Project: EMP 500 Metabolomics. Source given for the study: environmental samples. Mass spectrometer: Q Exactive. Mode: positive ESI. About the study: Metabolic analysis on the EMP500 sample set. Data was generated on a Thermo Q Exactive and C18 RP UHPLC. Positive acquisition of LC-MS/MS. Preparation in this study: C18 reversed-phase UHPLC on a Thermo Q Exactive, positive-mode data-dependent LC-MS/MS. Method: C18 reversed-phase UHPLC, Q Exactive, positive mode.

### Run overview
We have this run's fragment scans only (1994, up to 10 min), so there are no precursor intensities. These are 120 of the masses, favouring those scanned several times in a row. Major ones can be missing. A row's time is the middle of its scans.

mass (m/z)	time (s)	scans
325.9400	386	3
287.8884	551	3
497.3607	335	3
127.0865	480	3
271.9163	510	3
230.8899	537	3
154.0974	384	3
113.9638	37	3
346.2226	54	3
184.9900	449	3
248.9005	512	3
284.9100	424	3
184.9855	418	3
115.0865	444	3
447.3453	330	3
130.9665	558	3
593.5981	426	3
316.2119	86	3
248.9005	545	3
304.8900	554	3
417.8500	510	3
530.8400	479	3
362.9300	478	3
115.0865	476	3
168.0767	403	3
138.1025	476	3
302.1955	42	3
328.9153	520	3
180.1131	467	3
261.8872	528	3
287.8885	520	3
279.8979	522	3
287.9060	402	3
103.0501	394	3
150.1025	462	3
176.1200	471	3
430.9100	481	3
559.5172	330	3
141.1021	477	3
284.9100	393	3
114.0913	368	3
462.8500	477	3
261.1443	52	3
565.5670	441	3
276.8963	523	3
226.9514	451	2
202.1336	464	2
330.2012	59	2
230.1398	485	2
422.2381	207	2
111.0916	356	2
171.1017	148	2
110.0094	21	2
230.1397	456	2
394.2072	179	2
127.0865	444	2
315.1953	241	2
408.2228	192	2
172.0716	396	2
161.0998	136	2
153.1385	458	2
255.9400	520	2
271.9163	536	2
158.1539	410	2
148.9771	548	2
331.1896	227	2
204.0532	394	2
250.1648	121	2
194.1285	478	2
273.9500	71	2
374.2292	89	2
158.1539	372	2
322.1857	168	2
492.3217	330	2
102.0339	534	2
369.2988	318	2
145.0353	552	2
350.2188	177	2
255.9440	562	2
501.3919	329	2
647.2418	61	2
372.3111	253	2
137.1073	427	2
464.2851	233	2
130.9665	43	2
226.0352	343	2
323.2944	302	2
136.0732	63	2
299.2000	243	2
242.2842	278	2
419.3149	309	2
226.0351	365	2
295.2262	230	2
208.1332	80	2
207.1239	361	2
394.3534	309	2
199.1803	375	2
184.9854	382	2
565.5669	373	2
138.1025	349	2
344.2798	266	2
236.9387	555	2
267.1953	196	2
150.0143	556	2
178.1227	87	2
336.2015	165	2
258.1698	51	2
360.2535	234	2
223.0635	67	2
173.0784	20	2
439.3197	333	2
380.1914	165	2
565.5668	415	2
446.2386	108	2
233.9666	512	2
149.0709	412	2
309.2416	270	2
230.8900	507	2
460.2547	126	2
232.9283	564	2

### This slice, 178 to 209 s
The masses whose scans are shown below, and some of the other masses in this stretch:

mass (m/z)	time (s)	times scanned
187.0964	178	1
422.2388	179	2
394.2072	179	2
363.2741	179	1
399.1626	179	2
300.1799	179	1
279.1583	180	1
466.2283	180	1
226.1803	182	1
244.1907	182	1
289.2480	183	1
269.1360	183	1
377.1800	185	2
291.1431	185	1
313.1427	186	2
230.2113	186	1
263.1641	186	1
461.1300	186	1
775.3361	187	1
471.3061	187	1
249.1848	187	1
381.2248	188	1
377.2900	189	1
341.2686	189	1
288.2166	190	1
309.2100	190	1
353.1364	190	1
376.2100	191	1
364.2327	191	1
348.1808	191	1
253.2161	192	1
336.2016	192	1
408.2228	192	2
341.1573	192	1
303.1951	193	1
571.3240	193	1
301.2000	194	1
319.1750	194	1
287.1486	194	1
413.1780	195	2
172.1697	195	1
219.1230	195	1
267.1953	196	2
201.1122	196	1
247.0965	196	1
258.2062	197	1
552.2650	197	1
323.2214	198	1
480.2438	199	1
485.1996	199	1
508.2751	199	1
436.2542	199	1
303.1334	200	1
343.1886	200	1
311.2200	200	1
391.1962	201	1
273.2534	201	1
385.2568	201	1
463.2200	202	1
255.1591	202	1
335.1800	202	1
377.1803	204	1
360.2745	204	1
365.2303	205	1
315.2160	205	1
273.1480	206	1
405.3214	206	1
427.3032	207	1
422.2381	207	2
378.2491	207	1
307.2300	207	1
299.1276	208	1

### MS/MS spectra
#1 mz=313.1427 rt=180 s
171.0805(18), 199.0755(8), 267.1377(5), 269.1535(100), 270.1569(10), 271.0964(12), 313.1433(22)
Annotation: C19H21O4+; most likely C19H20O4 as [M+H]+. No structure assigned. (p = 0.75).
Annotated peaks: m/z 171.0805 C12H11O+ loss of C7H10O3; m/z 199.0755 C13H11O2+ loss of C6H10O2; m/z 267.1377 C18H19O2+ loss of CH2O2; m/z 269.1535 C18H21O2+ loss of CO2; m/z 271.0964 C16H15O4+ loss of C3H6; m/z 313.1433 precursor
Candidates for C19H20O4 [M+H]+, with the chance of each: CC1COc2c1c(=O)oc(=O)c1c3c(ccc21)C(C)(C)CCC3 0.45; other 0.55

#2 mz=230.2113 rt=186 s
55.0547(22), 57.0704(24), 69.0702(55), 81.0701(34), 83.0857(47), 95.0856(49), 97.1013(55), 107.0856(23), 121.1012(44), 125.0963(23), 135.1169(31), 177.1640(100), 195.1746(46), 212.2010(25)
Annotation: Composition C13H28NO2+; not identified further. (p = 0.99). Likely class: Fatty Acyls.
Annotated peaks: m/z 55.0547 C4H7+ loss of C9H21NO2; m/z 57.0704 C4H9+ loss of C9H19NO2; m/z 69.0702 C5H9+ loss of C8H19NO2; m/z 81.0701 C6H9+; m/z 83.0857 C6H11+ loss of C7H17NO2; m/z 95.0856 C7H11+; m/z 97.1013 C7H13+ loss of C6H15NO2; m/z 107.0856 C8H11+; m/z 121.1012 C9H13+; m/z 125.0963 C8H13O+; m/z 135.1169 C10H15+; m/z 177.1640 C13H21+ loss of 2 H2O + NH3; m/z 195.1746 C13H23O+ loss of H2O + NH3; m/z 212.2010 C13H26NO+ loss of H2O

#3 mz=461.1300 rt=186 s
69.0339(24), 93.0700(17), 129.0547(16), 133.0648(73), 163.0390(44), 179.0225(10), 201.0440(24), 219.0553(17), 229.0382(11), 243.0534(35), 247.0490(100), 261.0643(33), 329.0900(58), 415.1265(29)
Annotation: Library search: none. Candidate ion formulas, none certain: C20H21N4O9+, score 0.24. Losses from the precursor: CH2O2 to 415.1265, C5H8O4 to 329.0900. By mass alone: 93.0700 C7H9+, 69.0339 C4H5O+.

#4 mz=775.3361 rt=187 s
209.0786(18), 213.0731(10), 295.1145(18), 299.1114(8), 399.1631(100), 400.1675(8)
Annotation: C34H56NaO18+; most likely C17H28O9 as [2M+Na]+. No structure assigned. (p = 0.91). Likely class: Carboxylic acids and derivatives. This ion alone may not settle the call.
Annotated peaks: m/z 209.0786 C9H14NaO4+; m/z 213.0731 C8H14NaO5+; m/z 295.1145 C13H20NaO6+

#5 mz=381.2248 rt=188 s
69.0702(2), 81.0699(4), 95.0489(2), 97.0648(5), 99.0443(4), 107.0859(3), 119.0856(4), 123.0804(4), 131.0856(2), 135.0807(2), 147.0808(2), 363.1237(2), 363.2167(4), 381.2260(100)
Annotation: Composition C21H33O6+; not identified further. This ion alone may not settle the call. (p = 0.94).
Annotated peaks: m/z 69.0702 C5H9+; m/z 81.0699 C6H9+; m/z 95.0489 C6H7O+; m/z 97.0648 C6H9O+; m/z 99.0443 C5H7O2+; m/z 107.0859 C8H11+; m/z 119.0856 C9H11+; m/z 123.0804 C8H11O+; m/z 131.0856 C10H11+; m/z 135.0807 C9H11O+; m/z 147.0808 C10H11O+; m/z 363.2167 C21H31O5+ loss of H2O; m/z 381.2260 precursor

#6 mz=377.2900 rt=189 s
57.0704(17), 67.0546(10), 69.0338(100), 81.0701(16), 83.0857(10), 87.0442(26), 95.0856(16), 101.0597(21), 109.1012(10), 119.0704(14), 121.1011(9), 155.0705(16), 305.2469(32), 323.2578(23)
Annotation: C20H41O6+; most likely C20H40O6 as [M+H]+. No structure assigned. (p = 0.86). Likely class: Fatty Acyls. This scan alone may not settle the call.
Annotated peaks: m/z 57.0704 C4H9+; m/z 67.0546 C5H7+; m/z 69.0338 C4H5O+; m/z 81.0701 C6H9+; m/z 83.0857 C6H11+; m/z 87.0442 C4H7O2+; m/z 95.0856 C7H11+; m/z 101.0597 C5H9O2+; m/z 109.1012 C8H13+; m/z 119.0704 C5H11O3+; m/z 121.1011 C9H13+; m/z 155.0705 C8H11O3+; m/z 305.2469 C20H33O2+; m/z 323.2578 C20H35O3+ loss of 3 H2O

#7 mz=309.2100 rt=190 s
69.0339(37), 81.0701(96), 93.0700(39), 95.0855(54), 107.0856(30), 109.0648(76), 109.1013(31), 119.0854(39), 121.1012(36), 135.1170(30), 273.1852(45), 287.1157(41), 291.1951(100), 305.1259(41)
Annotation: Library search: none. No confident formula. By mass alone: 135.1170 C10H15+, 121.1012 C9H13+, 119.0854 C9H11+, 109.1013 C8H13+, 107.0856 C8H11+, 95.0855 C7H11+, 93.0700 C7H9+, 81.0701 C6H9+, 69.0339 C4H5O+.

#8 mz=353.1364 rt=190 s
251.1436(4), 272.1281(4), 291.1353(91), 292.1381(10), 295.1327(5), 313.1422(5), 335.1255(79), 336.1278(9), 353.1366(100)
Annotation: Tentative composition C19H22NaO5+. (p = 0.86).
Annotated peaks: m/z 251.1436 C18H19O+ loss of CH3NaO4; m/z 291.1353 C18H20NaO2+ loss of CH2O3; m/z 295.1327 C19H19O3+; m/z 335.1255 C19H20NaO4+ loss of H2O; m/z 353.1366 precursor

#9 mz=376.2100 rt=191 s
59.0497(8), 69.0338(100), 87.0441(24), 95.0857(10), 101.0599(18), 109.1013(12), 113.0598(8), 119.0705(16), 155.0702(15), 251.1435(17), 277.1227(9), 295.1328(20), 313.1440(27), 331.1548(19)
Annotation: Tentative composition C21H30NO5+. (p = 0.57).
Annotated peaks: m/z 59.0497 C3H7O+; m/z 69.0338 C4H5O+; m/z 87.0441 C4H7O2+; m/z 95.0857 C7H11+; m/z 101.0599 C5H9O2+; m/z 109.1013 C8H13+; m/z 113.0598 C6H9O2+; m/z 119.0705 C5H11O3+; m/z 155.0702 C8H11O3+; m/z 251.1435 C18H19O+; m/z 277.1227 C19H17O2+; m/z 295.1328 C19H19O3+; m/z 313.1440 C19H21O4+; m/z 331.1548 C19H23O5+ loss of C2H7N

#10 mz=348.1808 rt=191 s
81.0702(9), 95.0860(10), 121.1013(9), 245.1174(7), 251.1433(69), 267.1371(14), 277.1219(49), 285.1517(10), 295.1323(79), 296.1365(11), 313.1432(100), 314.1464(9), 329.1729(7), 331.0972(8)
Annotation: C19H26NO5+; most likely C19H22O5 as [M+NH4]+. No structure assigned. (p = 0.93).
Annotated peaks: m/z 81.0702 C6H9+; m/z 95.0860 C7H11+; m/z 121.1013 C9H13+; m/z 245.1174 C15H17O3+ loss of C4H9NO2; m/z 251.1433 C18H19O+; m/z 267.1371 C18H19O2+; m/z 277.1219 C19H17O2+; m/z 295.1323 C19H19O3+ loss of 2 H2O + NH3; m/z 313.1432 C19H21O4+ loss of H2O + NH3
Candidates for C19H22O5 [M+NH4]+, with the chance of each: Gibberellin A4&A7, C=C1CC23CC1CCC2C12C=CC(O)C(C)(C(=O)O1)C2C3C(=O)O 0.08; CC1COC2(O)c3ccc4c(c3C(=O)OC(=O)C12)CCCC4(C)C 0.06; 3-(6-methoxynaphthalen-2-yl)-2,2-dimethylhexanedioic acid, COc1ccc2cc(C(CCC(=O)O)C(C)(C)C(=O)O)ccc2c1 0.04; CC12CCC3=C(COC3=O)C1CC(O)c1c2ccc(CCO)c1O 0.03; other 0.79

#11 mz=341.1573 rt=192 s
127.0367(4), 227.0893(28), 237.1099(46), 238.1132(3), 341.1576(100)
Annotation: Composition C15H26NaO7+; not identified further. (p = 0.95).
Annotated peaks: m/z 127.0367 C4H8NaO3+; m/z 227.0893 C9H16NaO5+ loss of C6H10O2; m/z 237.1099 C11H18NaO4+ loss of C4H8O3; m/z 341.1576 precursor

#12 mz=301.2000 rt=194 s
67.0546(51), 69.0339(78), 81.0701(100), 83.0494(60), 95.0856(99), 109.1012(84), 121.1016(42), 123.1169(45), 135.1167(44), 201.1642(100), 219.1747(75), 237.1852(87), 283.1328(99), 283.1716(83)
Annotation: Tentative composition C16H29O5+. (p = 0.86).
Annotated peaks: m/z 67.0546 C5H7+; m/z 69.0339 C4H5O+; m/z 81.0701 C6H9+; m/z 83.0494 C5H7O+; m/z 95.0856 C7H11+; m/z 109.1012 C8H13+ loss of C8H16O5; m/z 121.1016 C9H13+ loss of C7H16O5; m/z 123.1169 C9H15+ loss of C7H14O5; m/z 135.1167 C10H15+ loss of C6H14O5; m/z 201.1642 C15H21+; m/z 219.1747 C15H23O+; m/z 237.1852 C15H25O2+ loss of CH2O2 + H2O

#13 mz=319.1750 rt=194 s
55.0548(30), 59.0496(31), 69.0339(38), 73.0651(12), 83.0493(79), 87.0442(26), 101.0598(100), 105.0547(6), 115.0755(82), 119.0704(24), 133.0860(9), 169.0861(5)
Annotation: C15H27O7+; most likely C15H26O7 as [M+H]+. No structure assigned. (p = 0.99).
Annotated peaks: m/z 55.0548 C4H7+; m/z 59.0496 C3H7O+; m/z 69.0339 C4H5O+; m/z 73.0651 C4H9O+; m/z 83.0493 C5H7O+; m/z 87.0442 C4H7O2+; m/z 101.0598 C5H9O2+; m/z 105.0547 C4H9O3+; m/z 115.0755 C6H11O2+; m/z 119.0704 C5H11O3+; m/z 133.0860 C6H13O3+ loss of C9H14O4; m/z 169.0861 C9H13O3+ loss of C6H14O4

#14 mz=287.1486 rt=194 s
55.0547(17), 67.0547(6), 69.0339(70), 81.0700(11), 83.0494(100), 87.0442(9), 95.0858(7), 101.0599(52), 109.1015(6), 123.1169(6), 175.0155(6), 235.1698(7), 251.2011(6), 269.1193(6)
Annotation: Composition C14H23O6+; not identified further. (p = 0.99).
Annotated peaks: m/z 55.0547 C4H7+; m/z 67.0547 C5H7+; m/z 69.0339 C4H5O+; m/z 81.0700 C6H9+; m/z 83.0494 C5H7O+; m/z 87.0442 C4H7O2+; m/z 95.0858 C7H11+ loss of C7H12O6; m/z 101.0599 C5H9O2+ loss of C9H14O4; m/z 109.1015 C8H13+ loss of C6H10O6; m/z 123.1169 C9H15+ loss of C5H8O6

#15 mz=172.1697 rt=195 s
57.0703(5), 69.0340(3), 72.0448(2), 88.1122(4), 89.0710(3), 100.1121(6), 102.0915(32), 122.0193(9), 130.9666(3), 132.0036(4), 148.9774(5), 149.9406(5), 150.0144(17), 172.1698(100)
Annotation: C10H22NO+; most likely C10H21NO as [M+H]+. No structure assigned. (p = 0.99).
Annotated peaks: m/z 57.0703 C4H9+ loss of C6H13NO; m/z 69.0340 C4H5O+; m/z 72.0448 C3H6NO+ loss of C7H16; m/z 88.1122 C5H14N+ loss of C5H8O; m/z 100.1121 C6H14N+ loss of C4H8O; m/z 102.0915 C5H12NO+ loss of C5H10; m/z 172.1698 precursor

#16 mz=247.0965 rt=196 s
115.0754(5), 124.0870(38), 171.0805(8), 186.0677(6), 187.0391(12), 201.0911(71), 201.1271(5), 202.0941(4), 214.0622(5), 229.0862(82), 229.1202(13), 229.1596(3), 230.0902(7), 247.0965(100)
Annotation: C14H15O4+; most likely C14H14O4 as [M+H]+. No structure assigned. (p = 0.90).
Annotated peaks: m/z 115.0754 C6H11O2+ loss of C8H4O2; m/z 171.0805 C12H11O+ loss of C2H4O3; m/z 187.0391 C11H7O3+ loss of C3H8O; m/z 201.0911 C13H13O2+ loss of CH2O2; m/z 229.0862 C14H13O3+ loss of H2O; m/z 247.0965 precursor

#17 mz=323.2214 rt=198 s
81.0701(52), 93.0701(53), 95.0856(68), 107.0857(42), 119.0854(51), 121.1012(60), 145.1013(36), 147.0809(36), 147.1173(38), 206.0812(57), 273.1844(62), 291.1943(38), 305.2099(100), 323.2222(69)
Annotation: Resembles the [M+H-H2O]+ spectrum of FA 18:3;O2 (m/z 293.2111); the precursor differs by +CH2O. 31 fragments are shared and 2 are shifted. That gives C19H31O4+. The link is tentative.
Annotated peaks: m/z 81.0701 C6H9+; m/z 93.0701 C7H9+; m/z 95.0856 C7H11+; m/z 107.0857 C8H11+; m/z 119.0854 C9H11+; m/z 121.1012 C9H13+; m/z 145.1013 C11H13+ loss of C8H18O4; m/z 147.0809 C10H11O+ loss of C9H20O3; m/z 147.1173 C11H15+ loss of C8H16O4; m/z 305.2099 C19H29O3+ loss of H2O; m/z 323.2222 precursor

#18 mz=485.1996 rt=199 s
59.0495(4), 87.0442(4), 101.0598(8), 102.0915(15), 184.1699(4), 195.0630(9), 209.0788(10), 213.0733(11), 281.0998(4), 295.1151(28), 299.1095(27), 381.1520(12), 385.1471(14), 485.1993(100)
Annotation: C21H34NaO11+; most likely C21H34O11 as [M+Na]+. No structure assigned. (p = 0.95). Likely class: Carboxylic acids and derivatives.
Annotated peaks: m/z 59.0495 C3H7O+; m/z 87.0442 C4H7O2+; m/z 101.0598 C5H9O2+; m/z 195.0630 C8H12NaO4+; m/z 209.0788 C9H14NaO4+; m/z 213.0733 C8H14NaO5+; m/z 281.0998 C12H18NaO6+; m/z 295.1151 C13H20NaO6+ loss of C8H14O5; m/z 299.1095 C12H20NaO7+ loss of C9H14O4; m/z 381.1520 C17H26NaO8+ loss of C4H8O3; m/z 385.1471 C16H26NaO9+ loss of C5H8O2; m/z 485.1993 precursor
Candidates for C21H34O11 [M+Na]+, with the chance of each: COC(=O)CC(C)OC(=O)CC(C)OC(=O)CC(C)OC(=O)CC(C)OC(=O)CC(C)O (in silico) 0.23; other 0.77

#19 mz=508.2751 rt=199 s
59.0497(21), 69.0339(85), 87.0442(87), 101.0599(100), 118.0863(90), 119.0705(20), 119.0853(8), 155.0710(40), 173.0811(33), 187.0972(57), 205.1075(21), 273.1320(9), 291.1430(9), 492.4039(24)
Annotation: Composition C23H42NO11+; not identified further. (p = 0.97). Likely class: Carboxylic acids and derivatives.
Annotated peaks: m/z 59.0497 C3H7O+; m/z 69.0339 C4H5O+; m/z 87.0442 C4H7O2+; m/z 101.0599 C5H9O2+; m/z 119.0705 C5H11O3+; m/z 119.0853 C9H11+; m/z 155.0710 C8H11O3+; m/z 173.0811 C8H13O4+; m/z 187.0972 C9H15O4+; m/z 205.1075 C9H17O5+; m/z 273.1320 C13H21O6+; m/z 291.1430 C13H23O7+

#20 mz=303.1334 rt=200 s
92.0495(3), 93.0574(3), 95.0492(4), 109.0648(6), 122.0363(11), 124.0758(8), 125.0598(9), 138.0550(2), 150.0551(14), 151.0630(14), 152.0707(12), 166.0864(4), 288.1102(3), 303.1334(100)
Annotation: Composition C16H19N2O4+; not identified further. (p = 0.99).
Annotated peaks: m/z 92.0495 C6H6N+; m/z 93.0574 C6H7N+•; m/z 95.0492 C6H7O+; m/z 109.0648 C7H9O+ loss of C9H10N2O3; m/z 122.0363 C7H6O2+•; m/z 124.0758 C7H10NO+ loss of C9H9NO3; m/z 125.0598 C7H9O2+ loss of C9H10N2O2; m/z 138.0550 C7H8NO2+ loss of C9H11NO2; m/z 150.0551 C8H8NO2+ loss of C8H11NO2; m/z 151.0630 C8H9NO2+•; m/z 152.0707 C8H10NO2+ loss of C8H9NO2; m/z 166.0864 C9H12NO2+ loss of C7H7NO2; m/z 288.1102 C15H16N2O4+•; m/z 303.1334 precursor

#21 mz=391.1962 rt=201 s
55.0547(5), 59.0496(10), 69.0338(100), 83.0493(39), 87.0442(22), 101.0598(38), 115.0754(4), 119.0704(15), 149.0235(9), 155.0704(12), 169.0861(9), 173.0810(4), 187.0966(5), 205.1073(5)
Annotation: C18H31O9+; most likely C18H30O9 as [M+H]+. No structure assigned. (p = 0.97). Likely class: Carboxylic acids and derivatives.
Annotated peaks: m/z 55.0547 C4H7+; m/z 59.0496 C3H7O+; m/z 69.0338 C4H5O+; m/z 83.0493 C5H7O+; m/z 87.0442 C4H7O2+; m/z 101.0598 C5H9O2+; m/z 115.0754 C6H11O2+; m/z 119.0704 C5H11O3+; m/z 149.0235 C8H5O3+; m/z 155.0704 C8H11O3+; m/z 169.0861 C9H13O3+; m/z 173.0810 C8H13O4+; m/z 187.0966 C9H15O4+; m/z 205.1073 C9H17O5+ loss of C9H14O4

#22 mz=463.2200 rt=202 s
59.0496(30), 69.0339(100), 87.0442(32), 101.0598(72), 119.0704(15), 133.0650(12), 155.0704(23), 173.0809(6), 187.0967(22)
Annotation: Comes out with scan 18, and together they fit one molecule, C21H34O11, as [M+Na]+ there and [M+H]+ here. So this ion is probably C21H35O11+.
Annotated peaks: m/z 59.0496 C3H7O+; m/z 69.0339 C4H5O+; m/z 87.0442 C4H7O2+; m/z 101.0598 C5H9O2+; m/z 119.0704 C5H11O3+; m/z 133.0650 C9H9O+; m/z 155.0704 C8H11O3+; m/z 173.0809 C8H13O4+; m/z 187.0967 C9H15O4+

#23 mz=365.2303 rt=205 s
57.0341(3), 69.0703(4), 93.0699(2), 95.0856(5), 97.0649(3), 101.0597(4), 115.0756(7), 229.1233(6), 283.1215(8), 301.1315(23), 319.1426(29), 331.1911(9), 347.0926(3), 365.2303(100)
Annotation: Tentative composition C21H33O5+. This scan alone may not settle the call.

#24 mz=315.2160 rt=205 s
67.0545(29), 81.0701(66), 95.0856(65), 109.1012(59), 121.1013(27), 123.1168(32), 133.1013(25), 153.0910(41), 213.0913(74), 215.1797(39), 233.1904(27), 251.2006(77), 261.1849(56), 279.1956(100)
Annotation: C17H31O5+; most likely C17H30O5 as [M+H]+. No structure assigned. (p = 0.87).
Annotated peaks: m/z 67.0545 C5H7+; m/z 81.0701 C6H9+; m/z 95.0856 C7H11+; m/z 109.1012 C8H13+; m/z 121.1013 C9H13+ loss of C8H18O5; m/z 123.1168 C9H15+ loss of C8H16O5; m/z 133.1013 C10H13+; m/z 153.0910 C9H13O2+ loss of C8H18O3; m/z 215.1797 C16H23+; m/z 233.1904 C16H25O+; m/z 251.2006 C16H27O2+ loss of CH2O2 + H2O; m/z 261.1849 C17H25O2+ loss of 3 H2O; m/z 279.1956 C17H27O3+ loss of 2 H2O
Candidates for C17H30O5 [M+H]+, with the chance of each: 9-oxoheptadecanedioic acid, O=C(O)CCCCCCCC(=O)CCCCCCCC(=O)O 0.20; O=C(O)CCCCCCCCC(=O)CCCCCCC(=O)O (in silico) 0.04; other 0.76

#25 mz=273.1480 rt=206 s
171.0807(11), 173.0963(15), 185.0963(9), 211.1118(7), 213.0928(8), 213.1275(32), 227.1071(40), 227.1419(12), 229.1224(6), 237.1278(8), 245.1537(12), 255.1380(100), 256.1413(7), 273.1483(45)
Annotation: Composition C17H21O3+; not identified further. (p = 1.00).
Annotated peaks: m/z 171.0807 C12H11O+ loss of C5H10O2; m/z 173.0963 C12H13O+ loss of C5H8O2; m/z 185.0963 C13H13O+ loss of C4H8O2; m/z 211.1118 C15H15O+ loss of C2H6O2; m/z 213.1275 C15H17O+ loss of C2H4O2; m/z 227.1071 C15H15O2+ loss of C2H6O; m/z 227.1419 C16H19O+ loss of CH2O2; m/z 229.1224 C15H17O2+ loss of C2H4O; m/z 237.1278 C17H17O+ loss of 2 H2O; m/z 245.1537 C16H21O2+ loss of CO; m/z 255.1380 C17H19O2+ loss of H2O; m/z 273.1483 precursor

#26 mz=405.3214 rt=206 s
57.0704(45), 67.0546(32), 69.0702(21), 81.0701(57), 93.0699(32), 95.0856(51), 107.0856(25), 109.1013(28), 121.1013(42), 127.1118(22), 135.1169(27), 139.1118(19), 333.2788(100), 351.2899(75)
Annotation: C22H45O6+; most likely C22H44O6 as [M+H]+. No structure assigned. (p = 0.98). Likely class: Fatty Acyls.
Annotated peaks: m/z 57.0704 C4H9+; m/z 67.0546 C5H7+; m/z 69.0702 C5H9+; m/z 81.0701 C6H9+; m/z 93.0699 C7H9+; m/z 95.0856 C7H11+; m/z 107.0856 C8H11+; m/z 109.1013 C8H13+; m/z 121.1013 C9H13+; m/z 127.1118 C8H15O+; m/z 135.1169 C10H15+; m/z 139.1118 C9H15O+; m/z 333.2788 C22H37O2+; m/z 351.2899 C22H39O3+ loss of 3 H2O
Candidates for C22H44O6 [M+H]+, with the chance of each: CCCCCCCC(O)C(O)CCC(O)C(O)CCCCCCCCC(=O)O (in silico) 0.07; 3,5,10,14,15-pentahydroxy-12,16-dimethylicosan-2-one, CCCCC(C)C(O)C(O)CC(C)CC(O)CCCCC(O)CC(O)C(C)=O 0.07; 9,10,12,13-tetrahydroxydocosanoic acid, CCCCCCCCCC(O)C(O)CC(O)C(O)CCCCCCCC(=O)O 0.07; other 0.79

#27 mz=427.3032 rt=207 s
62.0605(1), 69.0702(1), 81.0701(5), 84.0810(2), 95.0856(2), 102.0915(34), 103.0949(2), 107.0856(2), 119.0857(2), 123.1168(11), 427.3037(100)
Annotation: Comes out with scan 26, and the two masses fit one molecule, C22H44O6, as [M+H]+ there and [M+Na]+ here. The ion is then C22H44NaO6+.

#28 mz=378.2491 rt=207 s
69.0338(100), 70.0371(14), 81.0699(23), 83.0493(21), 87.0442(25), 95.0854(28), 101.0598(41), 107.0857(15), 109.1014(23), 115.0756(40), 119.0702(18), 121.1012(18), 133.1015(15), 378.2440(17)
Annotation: C18H36NO7+; most likely C18H32O7 as [M+NH4]+. No structure assigned. (p = 0.95).
Annotated peaks: m/z 69.0338 C4H5O+; m/z 81.0699 C6H9+; m/z 83.0493 C5H7O+; m/z 87.0442 C4H7O2+; m/z 95.0854 C7H11+; m/z 101.0598 C5H9O2+; m/z 107.0857 C8H11+; m/z 109.1014 C8H13+; m/z 115.0756 C6H11O2+; m/z 119.0702 C5H11O3+; m/z 121.1012 C9H13+; m/z 133.1015 C10H13+

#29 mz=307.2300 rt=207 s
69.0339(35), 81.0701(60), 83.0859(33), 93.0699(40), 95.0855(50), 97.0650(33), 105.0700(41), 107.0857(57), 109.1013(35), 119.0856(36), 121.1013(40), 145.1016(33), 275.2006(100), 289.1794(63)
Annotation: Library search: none. No confident formula. By mass alone: 107.0857 C8H11+, 105.0700 C8H9+, 95.0855 C7H11+, 93.0699 C7H9+, 83.0859 C6H11+, 81.0701 C6H9+, 69.0339 C4H5O+.

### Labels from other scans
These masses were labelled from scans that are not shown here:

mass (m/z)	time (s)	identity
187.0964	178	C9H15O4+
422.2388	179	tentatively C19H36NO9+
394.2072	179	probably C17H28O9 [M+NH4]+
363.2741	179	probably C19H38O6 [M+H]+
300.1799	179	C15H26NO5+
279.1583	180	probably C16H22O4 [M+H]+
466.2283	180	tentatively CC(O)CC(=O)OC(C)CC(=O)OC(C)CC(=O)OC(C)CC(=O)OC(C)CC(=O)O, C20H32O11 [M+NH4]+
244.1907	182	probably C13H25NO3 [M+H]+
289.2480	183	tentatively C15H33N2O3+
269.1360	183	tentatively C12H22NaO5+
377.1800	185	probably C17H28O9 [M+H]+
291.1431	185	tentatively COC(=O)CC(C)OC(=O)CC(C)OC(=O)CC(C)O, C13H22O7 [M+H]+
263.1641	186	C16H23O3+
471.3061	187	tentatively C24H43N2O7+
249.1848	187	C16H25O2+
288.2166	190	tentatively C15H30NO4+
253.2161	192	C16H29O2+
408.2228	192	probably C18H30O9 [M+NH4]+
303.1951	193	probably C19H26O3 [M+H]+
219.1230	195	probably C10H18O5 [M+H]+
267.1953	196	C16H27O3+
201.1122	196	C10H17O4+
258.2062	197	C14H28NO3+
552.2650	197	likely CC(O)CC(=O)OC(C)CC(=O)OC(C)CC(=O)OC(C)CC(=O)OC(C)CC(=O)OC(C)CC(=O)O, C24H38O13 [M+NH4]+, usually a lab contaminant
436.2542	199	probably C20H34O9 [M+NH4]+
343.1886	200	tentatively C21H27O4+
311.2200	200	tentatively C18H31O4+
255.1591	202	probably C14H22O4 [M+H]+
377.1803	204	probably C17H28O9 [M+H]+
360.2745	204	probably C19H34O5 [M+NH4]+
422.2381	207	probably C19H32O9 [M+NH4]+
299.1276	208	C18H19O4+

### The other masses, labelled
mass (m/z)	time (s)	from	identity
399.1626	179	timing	probably [M+Na]+ of the molecule that gives 394.2072 (C17H28O9)
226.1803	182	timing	probably [M+H-H2O]+ of the molecule that gives 244.1907 (C13H25NO3)
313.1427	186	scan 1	probably C19H20O4 [M+H]+
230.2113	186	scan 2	C13H28NO2+
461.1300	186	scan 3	unassigned
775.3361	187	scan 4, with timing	probably [2M+Na]+ of the molecule that gives 377.1800 (C17H28O9)
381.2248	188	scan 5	probably C21H33O6+
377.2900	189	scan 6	probably C20H40O6 [M+H]+
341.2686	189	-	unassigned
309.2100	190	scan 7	unassigned
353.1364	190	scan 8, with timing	probably [M+Na]+ of the molecule that gives 348.1808 (C19H22O5)
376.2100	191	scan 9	tentatively C21H30NO5+
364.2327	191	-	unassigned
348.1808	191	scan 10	probably C19H22O5 [M+NH4]+
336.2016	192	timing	probably [M+NH4]+ of the molecule that gives 319.1750 (C15H26O7)
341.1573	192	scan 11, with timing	probably [M+Na]+ of the molecule that gives 319.1750 (C15H26O7)
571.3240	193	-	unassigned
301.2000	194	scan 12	tentatively C16H29O5+
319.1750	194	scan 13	probably C15H26O7 [M+H]+
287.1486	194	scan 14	C14H23O6+
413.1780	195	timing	probably [M+Na]+ of the molecule that gives 408.2228 (C18H30O9)
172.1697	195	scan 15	probably C10H21NO [M+H]+
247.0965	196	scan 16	probably C14H14O4 [M+H]+
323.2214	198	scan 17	C19H31O4+
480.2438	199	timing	probably [M+NH4]+ of the molecule that gives 485.1996 (C21H34O11)
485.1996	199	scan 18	probably C21H34O11 [M+Na]+
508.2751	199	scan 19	C23H42NO11+
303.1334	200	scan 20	C16H19N2O4+
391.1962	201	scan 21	probably C18H30O9 [M+H]+
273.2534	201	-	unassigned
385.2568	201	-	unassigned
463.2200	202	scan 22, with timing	probably [M+H]+ of the molecule that gives 485.1996 (C21H34O11)
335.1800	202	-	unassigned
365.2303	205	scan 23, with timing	tentatively C21H33O5+, though it may just be [M+Na]+ of the molecule that gives 360.2745 (C19H34O5)
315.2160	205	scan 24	probably C17H30O5 [M+H]+
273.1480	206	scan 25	C17H21O3+
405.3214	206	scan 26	probably C22H44O6 [M+H]+
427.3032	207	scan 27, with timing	probably [M+Na]+ of the molecule that gives 405.3214 (C22H44O6)
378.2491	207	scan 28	probably C18H32O7 [M+NH4]+
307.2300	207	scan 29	unassigned

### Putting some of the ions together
- At 179 s, 2 masses probably come from one molecule, C17H28O9: 394.2072 [M+NH4]+ and 399.1626 [M+Na]+.
- At 182 s, 2 masses probably come from one molecule, C13H25NO3: 244.1907 [M+H]+ and 226.1803 [M+H-H2O]+.
- At 185 s, 2 masses probably come from one molecule, C17H28O9: 377.1800 [M+H]+ and 775.3361 [2M+Na]+.
- At 191 s, 2 masses probably come from one molecule, C19H22O5: 348.1808 [M+NH4]+ and 353.1364 [M+Na]+.
- At 192 s, 2 masses probably come from one molecule, C18H30O9: 408.2228 [M+NH4]+ and 413.1780 [M+Na]+.
- At 194 s, 3 masses probably come from one molecule, C15H26O7: 319.1750 [M+H]+, 341.1573 [M+Na]+ and 336.2016 [M+NH4]+.
- At 199 s, 3 masses probably come from one molecule, C21H34O11: 485.1996 [M+Na]+, 463.2200 [M+H]+ and 480.2438 [M+NH4]+.
- At 206 s, 2 masses probably come from one molecule, C22H44O6: 405.3214 [M+H]+ and 427.3032 [M+Na]+.